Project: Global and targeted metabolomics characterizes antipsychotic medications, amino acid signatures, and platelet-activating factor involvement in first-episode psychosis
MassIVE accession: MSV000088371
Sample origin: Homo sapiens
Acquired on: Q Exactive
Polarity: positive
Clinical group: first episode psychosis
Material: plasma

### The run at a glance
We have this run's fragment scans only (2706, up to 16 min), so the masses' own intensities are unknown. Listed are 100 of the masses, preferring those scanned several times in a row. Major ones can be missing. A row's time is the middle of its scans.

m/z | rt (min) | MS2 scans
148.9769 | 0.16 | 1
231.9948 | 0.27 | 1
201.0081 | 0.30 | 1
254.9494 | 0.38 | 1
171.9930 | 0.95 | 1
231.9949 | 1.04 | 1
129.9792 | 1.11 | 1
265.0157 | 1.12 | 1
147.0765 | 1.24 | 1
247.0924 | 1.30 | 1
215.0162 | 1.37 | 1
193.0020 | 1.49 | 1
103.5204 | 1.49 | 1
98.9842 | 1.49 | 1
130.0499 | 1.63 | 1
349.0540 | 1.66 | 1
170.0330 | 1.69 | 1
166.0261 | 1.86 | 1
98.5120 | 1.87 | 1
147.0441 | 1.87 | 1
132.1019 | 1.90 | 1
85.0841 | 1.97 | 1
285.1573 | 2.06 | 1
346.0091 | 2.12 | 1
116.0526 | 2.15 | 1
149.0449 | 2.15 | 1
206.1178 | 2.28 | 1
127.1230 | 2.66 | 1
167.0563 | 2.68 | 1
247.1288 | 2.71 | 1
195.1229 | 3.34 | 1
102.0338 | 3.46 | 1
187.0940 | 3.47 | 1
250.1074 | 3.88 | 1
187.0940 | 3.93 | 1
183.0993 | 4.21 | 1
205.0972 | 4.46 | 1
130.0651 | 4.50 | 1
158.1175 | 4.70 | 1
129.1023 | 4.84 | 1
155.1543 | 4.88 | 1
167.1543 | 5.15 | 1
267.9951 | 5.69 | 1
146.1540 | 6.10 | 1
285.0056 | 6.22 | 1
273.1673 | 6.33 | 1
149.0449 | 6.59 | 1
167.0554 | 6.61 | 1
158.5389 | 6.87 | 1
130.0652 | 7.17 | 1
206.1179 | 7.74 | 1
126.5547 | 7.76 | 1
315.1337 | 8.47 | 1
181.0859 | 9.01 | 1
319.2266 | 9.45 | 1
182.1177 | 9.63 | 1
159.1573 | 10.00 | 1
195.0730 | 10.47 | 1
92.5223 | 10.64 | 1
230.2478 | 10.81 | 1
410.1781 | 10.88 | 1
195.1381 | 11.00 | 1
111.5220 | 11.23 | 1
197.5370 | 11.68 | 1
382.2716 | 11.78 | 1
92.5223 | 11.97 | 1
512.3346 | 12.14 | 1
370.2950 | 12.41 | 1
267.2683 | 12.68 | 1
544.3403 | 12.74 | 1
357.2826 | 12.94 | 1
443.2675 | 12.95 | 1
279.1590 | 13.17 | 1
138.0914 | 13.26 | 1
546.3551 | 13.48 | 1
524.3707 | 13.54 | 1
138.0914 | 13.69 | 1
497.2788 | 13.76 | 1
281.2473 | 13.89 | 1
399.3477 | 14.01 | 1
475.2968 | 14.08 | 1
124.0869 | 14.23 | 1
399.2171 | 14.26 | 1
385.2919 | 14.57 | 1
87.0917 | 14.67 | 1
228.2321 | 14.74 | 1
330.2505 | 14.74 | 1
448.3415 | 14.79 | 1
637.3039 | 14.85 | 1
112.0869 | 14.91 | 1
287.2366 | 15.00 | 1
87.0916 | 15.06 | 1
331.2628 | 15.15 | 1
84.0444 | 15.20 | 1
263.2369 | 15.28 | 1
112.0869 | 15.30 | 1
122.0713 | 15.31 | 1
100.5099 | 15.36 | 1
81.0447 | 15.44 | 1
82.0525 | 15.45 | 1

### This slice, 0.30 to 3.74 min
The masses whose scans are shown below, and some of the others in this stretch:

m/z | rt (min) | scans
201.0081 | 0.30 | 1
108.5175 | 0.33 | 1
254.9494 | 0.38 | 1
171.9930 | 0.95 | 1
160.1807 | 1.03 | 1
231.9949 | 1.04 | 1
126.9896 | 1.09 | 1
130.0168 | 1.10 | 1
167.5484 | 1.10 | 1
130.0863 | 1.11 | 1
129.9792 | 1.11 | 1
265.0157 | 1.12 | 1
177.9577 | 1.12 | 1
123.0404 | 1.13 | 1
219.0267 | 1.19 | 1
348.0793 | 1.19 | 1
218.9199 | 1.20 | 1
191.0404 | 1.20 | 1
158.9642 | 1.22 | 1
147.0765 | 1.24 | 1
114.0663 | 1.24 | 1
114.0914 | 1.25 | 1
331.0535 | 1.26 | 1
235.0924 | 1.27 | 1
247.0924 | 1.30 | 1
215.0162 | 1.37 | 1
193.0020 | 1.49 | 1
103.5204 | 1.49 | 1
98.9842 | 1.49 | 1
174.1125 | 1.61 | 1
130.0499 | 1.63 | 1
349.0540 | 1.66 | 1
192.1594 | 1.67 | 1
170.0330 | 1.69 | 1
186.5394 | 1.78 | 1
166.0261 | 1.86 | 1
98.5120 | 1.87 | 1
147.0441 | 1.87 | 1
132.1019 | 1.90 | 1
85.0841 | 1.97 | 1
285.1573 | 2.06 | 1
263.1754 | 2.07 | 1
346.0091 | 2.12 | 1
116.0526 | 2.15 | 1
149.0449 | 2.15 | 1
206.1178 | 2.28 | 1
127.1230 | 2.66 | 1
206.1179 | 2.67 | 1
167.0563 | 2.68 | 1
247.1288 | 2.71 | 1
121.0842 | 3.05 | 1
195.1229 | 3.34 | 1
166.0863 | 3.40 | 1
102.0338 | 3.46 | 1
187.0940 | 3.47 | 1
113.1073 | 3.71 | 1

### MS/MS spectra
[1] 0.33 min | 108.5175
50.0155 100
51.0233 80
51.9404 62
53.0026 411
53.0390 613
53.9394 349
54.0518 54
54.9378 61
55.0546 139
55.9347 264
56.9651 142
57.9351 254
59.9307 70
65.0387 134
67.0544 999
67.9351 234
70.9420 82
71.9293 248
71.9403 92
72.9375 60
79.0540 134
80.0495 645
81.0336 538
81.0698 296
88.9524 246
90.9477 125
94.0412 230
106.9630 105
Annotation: No formula scored well. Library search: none.

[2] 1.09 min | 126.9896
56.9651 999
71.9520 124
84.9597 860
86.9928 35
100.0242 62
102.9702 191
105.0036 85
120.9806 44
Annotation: Likely inorganic or metal-containing ion. Confidence 0.80.

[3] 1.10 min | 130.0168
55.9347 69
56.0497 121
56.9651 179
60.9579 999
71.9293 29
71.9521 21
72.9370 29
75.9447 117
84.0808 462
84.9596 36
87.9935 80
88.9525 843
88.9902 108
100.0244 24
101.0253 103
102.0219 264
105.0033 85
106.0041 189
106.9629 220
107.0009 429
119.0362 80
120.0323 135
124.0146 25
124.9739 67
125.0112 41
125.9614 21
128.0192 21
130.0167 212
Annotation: Mass differences fit CO to 102.0219. No formula scored well. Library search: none.

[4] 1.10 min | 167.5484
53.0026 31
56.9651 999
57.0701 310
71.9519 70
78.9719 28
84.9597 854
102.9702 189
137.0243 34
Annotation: Likely inorganic or metal-containing ion. Confidence 0.80.

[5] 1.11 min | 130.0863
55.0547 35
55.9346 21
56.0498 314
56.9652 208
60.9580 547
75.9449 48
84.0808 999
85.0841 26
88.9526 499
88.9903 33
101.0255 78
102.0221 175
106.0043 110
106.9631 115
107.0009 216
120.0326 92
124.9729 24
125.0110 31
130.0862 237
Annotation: Likely Pipecolic acid, O=C(O)C1CCCCN1 (C6H11NO2, [M+H]+). Much of the strong signal is not assigned to this ion.

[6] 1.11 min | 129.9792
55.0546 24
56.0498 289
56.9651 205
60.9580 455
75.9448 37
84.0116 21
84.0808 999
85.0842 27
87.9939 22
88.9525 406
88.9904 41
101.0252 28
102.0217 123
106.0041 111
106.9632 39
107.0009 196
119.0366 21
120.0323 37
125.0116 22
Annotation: Probably not a sample metabolite as such: nickel adduct ion, NiC3H6NO+. A better scan would help confirm this. Confidence 0.80.

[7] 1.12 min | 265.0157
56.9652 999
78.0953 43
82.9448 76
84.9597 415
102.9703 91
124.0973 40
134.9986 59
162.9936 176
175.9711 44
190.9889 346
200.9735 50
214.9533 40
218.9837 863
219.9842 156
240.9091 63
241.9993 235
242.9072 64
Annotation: Likely metal adduct ion. Confidence 0.56.

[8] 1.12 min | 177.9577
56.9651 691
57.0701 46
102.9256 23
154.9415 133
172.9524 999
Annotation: Likely inorganic or metal-containing ion. Confidence 0.80.

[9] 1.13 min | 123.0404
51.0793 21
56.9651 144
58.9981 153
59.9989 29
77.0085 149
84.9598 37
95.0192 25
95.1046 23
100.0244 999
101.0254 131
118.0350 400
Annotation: Probably not a sample metabolite as such: magnesium adduct ion, MgC4H7N2O+. Confidence 0.54.

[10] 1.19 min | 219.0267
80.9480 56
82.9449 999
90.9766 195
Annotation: Likely inorganic or metal-containing ion. A better scan would help confirm this. Confidence 0.78.

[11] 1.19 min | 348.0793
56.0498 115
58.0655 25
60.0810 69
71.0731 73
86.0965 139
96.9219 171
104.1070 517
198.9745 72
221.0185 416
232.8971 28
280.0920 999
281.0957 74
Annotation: Low-mass fragments fit 104.1070 C5H14NO+, 86.0965 C5H12N+, 60.0810 C3H10N+, 56.0498 C3H6N+. Possible markers: 104.1070 (choline). Candidate ion formulas, none certain: C13H15N3NaO7+ 0.12. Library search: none.

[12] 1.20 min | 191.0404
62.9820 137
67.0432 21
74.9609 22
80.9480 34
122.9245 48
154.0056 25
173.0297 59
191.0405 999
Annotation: Likely inorganic or metal-containing ion. Confidence 0.65.

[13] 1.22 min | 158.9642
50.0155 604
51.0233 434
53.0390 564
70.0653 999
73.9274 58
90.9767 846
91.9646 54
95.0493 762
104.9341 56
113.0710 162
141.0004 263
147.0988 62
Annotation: No formula scored well. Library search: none.

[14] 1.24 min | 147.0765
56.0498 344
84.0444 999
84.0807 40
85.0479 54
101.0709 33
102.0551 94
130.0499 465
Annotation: Glutamine, NC(=O)CCC(N)C(=O)O; C5H10N2O3, [M+H]+. No standard was run. Confidence 0.92. Likely class: Carboxylic acids and derivatives.
Peaks: 130.0499 C5H8NO3+ (loss of NH3); 102.0551 C4H8NO2+ (loss of CH3NO); 84.0444 C4H6NO+ (loss of CH5NO2); 56.0498 C3H6N+ (loss of C2H5NO3)
Candidates for C5H10N2O3 [M+H]+, with the chance of each: Glutamine, NC(=O)CCC(N)C(=O)O (0.92); something else (0.08)

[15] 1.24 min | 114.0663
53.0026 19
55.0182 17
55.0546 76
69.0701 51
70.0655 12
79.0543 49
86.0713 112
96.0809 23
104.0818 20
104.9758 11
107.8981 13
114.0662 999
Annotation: [M+H]+ of C4H7N3O; best candidate, uncertain: Creatinine, CN1CC(=O)NC1=N.

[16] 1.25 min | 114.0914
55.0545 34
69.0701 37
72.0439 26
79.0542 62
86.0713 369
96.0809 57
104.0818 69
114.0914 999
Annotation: Ion formula C6H12NO+; adduct and structure open.

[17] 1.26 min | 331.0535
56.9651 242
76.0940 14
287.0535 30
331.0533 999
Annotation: Ion formula C10H16KN2O8+; adduct and structure open. Another ion of the same compound would help confirm this.

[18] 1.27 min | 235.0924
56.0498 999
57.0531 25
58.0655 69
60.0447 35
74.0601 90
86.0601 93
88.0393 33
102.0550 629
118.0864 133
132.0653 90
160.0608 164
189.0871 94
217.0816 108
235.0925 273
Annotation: Likely Ethylenediaminetriacetic acid, O=C(O)CNCCN(CC(=O)O)CC(=O)O (C8H14N2O6, [M+H]+). Confidence 0.71. Likely class: Carboxylic acids and derivatives.
Peaks: 235.0925 precursor; 217.0816 C8H13N2O5+ (loss of H2O); 189.0871 C7H13N2O4+ (loss of CH2O2); 160.0608 C6H10NO4+ (loss of C2H5NO2); 132.0653 C5H10NO3+; 118.0864 C5H12NO2+; 102.0550 C4H8NO2+; 86.0601 C4H8NO+; 74.0601 C3H8NO+; 58.0655 C3H8N+; 56.0498 C3H6N+
Candidates for C8H14N2O6 [M+H]+, with the chance of each: Ethylenediaminetriacetic acid, O=C(O)CNCCN(CC(=O)O)CC(=O)O (0.71); something else (0.29)

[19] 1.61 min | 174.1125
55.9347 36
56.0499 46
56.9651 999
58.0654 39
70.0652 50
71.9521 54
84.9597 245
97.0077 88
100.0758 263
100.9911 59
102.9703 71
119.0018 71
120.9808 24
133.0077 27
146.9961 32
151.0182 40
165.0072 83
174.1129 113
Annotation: Ion formula C8H16NO3+; adduct and structure open. A better scan would help confirm this. Much of the strong signal is not assigned to this ion.

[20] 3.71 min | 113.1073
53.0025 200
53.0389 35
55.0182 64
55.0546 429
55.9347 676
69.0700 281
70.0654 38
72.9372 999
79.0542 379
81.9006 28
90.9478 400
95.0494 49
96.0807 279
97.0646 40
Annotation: Ion formula C6H13N2+; adduct and structure open. Much of the strong signal is not assigned to this ion.

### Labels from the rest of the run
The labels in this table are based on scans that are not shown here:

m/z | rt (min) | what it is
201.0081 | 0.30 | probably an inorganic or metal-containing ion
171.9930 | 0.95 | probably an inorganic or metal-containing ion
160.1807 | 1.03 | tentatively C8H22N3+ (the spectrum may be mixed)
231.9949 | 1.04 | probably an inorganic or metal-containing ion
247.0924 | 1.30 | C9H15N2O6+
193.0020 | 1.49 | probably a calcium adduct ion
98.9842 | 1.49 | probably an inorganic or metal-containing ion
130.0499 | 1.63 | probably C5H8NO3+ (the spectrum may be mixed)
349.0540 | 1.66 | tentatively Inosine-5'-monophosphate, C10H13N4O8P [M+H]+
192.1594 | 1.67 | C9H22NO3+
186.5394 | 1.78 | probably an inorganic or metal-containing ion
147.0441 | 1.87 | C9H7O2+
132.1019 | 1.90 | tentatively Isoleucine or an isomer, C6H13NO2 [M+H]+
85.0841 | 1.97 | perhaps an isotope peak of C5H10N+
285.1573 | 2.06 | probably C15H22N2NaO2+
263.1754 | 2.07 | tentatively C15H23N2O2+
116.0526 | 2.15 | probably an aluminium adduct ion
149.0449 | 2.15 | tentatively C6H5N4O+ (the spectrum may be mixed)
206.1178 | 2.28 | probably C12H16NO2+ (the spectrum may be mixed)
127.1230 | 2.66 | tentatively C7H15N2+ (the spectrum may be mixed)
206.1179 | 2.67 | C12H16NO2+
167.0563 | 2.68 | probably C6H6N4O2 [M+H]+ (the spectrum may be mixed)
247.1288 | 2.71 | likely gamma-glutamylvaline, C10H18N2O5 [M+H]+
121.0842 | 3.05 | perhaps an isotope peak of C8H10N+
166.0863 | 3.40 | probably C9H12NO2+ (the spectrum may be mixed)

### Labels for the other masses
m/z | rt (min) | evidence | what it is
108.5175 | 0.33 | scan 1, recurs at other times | unknown (perhaps background, or a peak's tail)
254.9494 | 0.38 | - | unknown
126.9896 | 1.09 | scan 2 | probably an inorganic or metal-containing ion
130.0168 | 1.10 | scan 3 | unknown
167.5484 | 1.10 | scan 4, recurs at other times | probably an inorganic or metal-containing ion (perhaps background, or a peak's tail)
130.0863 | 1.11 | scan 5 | likely Pipecolic acid, C6H11NO2 [M+H]+ (the spectrum may be mixed)
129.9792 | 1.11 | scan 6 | probably a nickel adduct ion
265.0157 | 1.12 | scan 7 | probably a metal adduct ion
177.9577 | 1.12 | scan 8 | probably an inorganic or metal-containing ion
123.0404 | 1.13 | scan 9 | probably a magnesium adduct ion
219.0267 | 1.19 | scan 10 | probably an inorganic or metal-containing ion
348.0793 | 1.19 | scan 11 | unknown
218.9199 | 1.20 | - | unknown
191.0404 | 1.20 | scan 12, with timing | probably [M+2Na-H]+ of the molecule that gives 147.0765 (Glutamine)
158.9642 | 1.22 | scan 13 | unknown
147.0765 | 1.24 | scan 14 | Glutamine, C5H10N2O3 [M+H]+
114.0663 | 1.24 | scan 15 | tentatively Creatinine, C4H7N3O [M+H]+
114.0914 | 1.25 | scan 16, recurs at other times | probably C6H12NO+ (perhaps background, or a peak's tail)
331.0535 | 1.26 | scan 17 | probably C10H16KN2O8+
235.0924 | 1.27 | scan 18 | likely Ethylenediaminetriacetic acid, C8H14N2O6 [M+H]+
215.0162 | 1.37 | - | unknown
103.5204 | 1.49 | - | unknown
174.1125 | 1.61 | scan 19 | probably C8H16NO3+ (the spectrum may be mixed)
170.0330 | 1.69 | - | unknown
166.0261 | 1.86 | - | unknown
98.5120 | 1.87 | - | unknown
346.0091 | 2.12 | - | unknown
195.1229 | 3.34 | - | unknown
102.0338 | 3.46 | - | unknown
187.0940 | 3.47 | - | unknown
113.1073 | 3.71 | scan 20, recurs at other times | probably C6H13N2+ (the spectrum may be mixed) (perhaps background, or a peak's tail)

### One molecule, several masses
- At 1.24 min, 2 masses probably come from one molecule, Glutamine (C5H10N2O3): 147.0765 [M+H]+ and 191.0404 [M+2Na-H]+.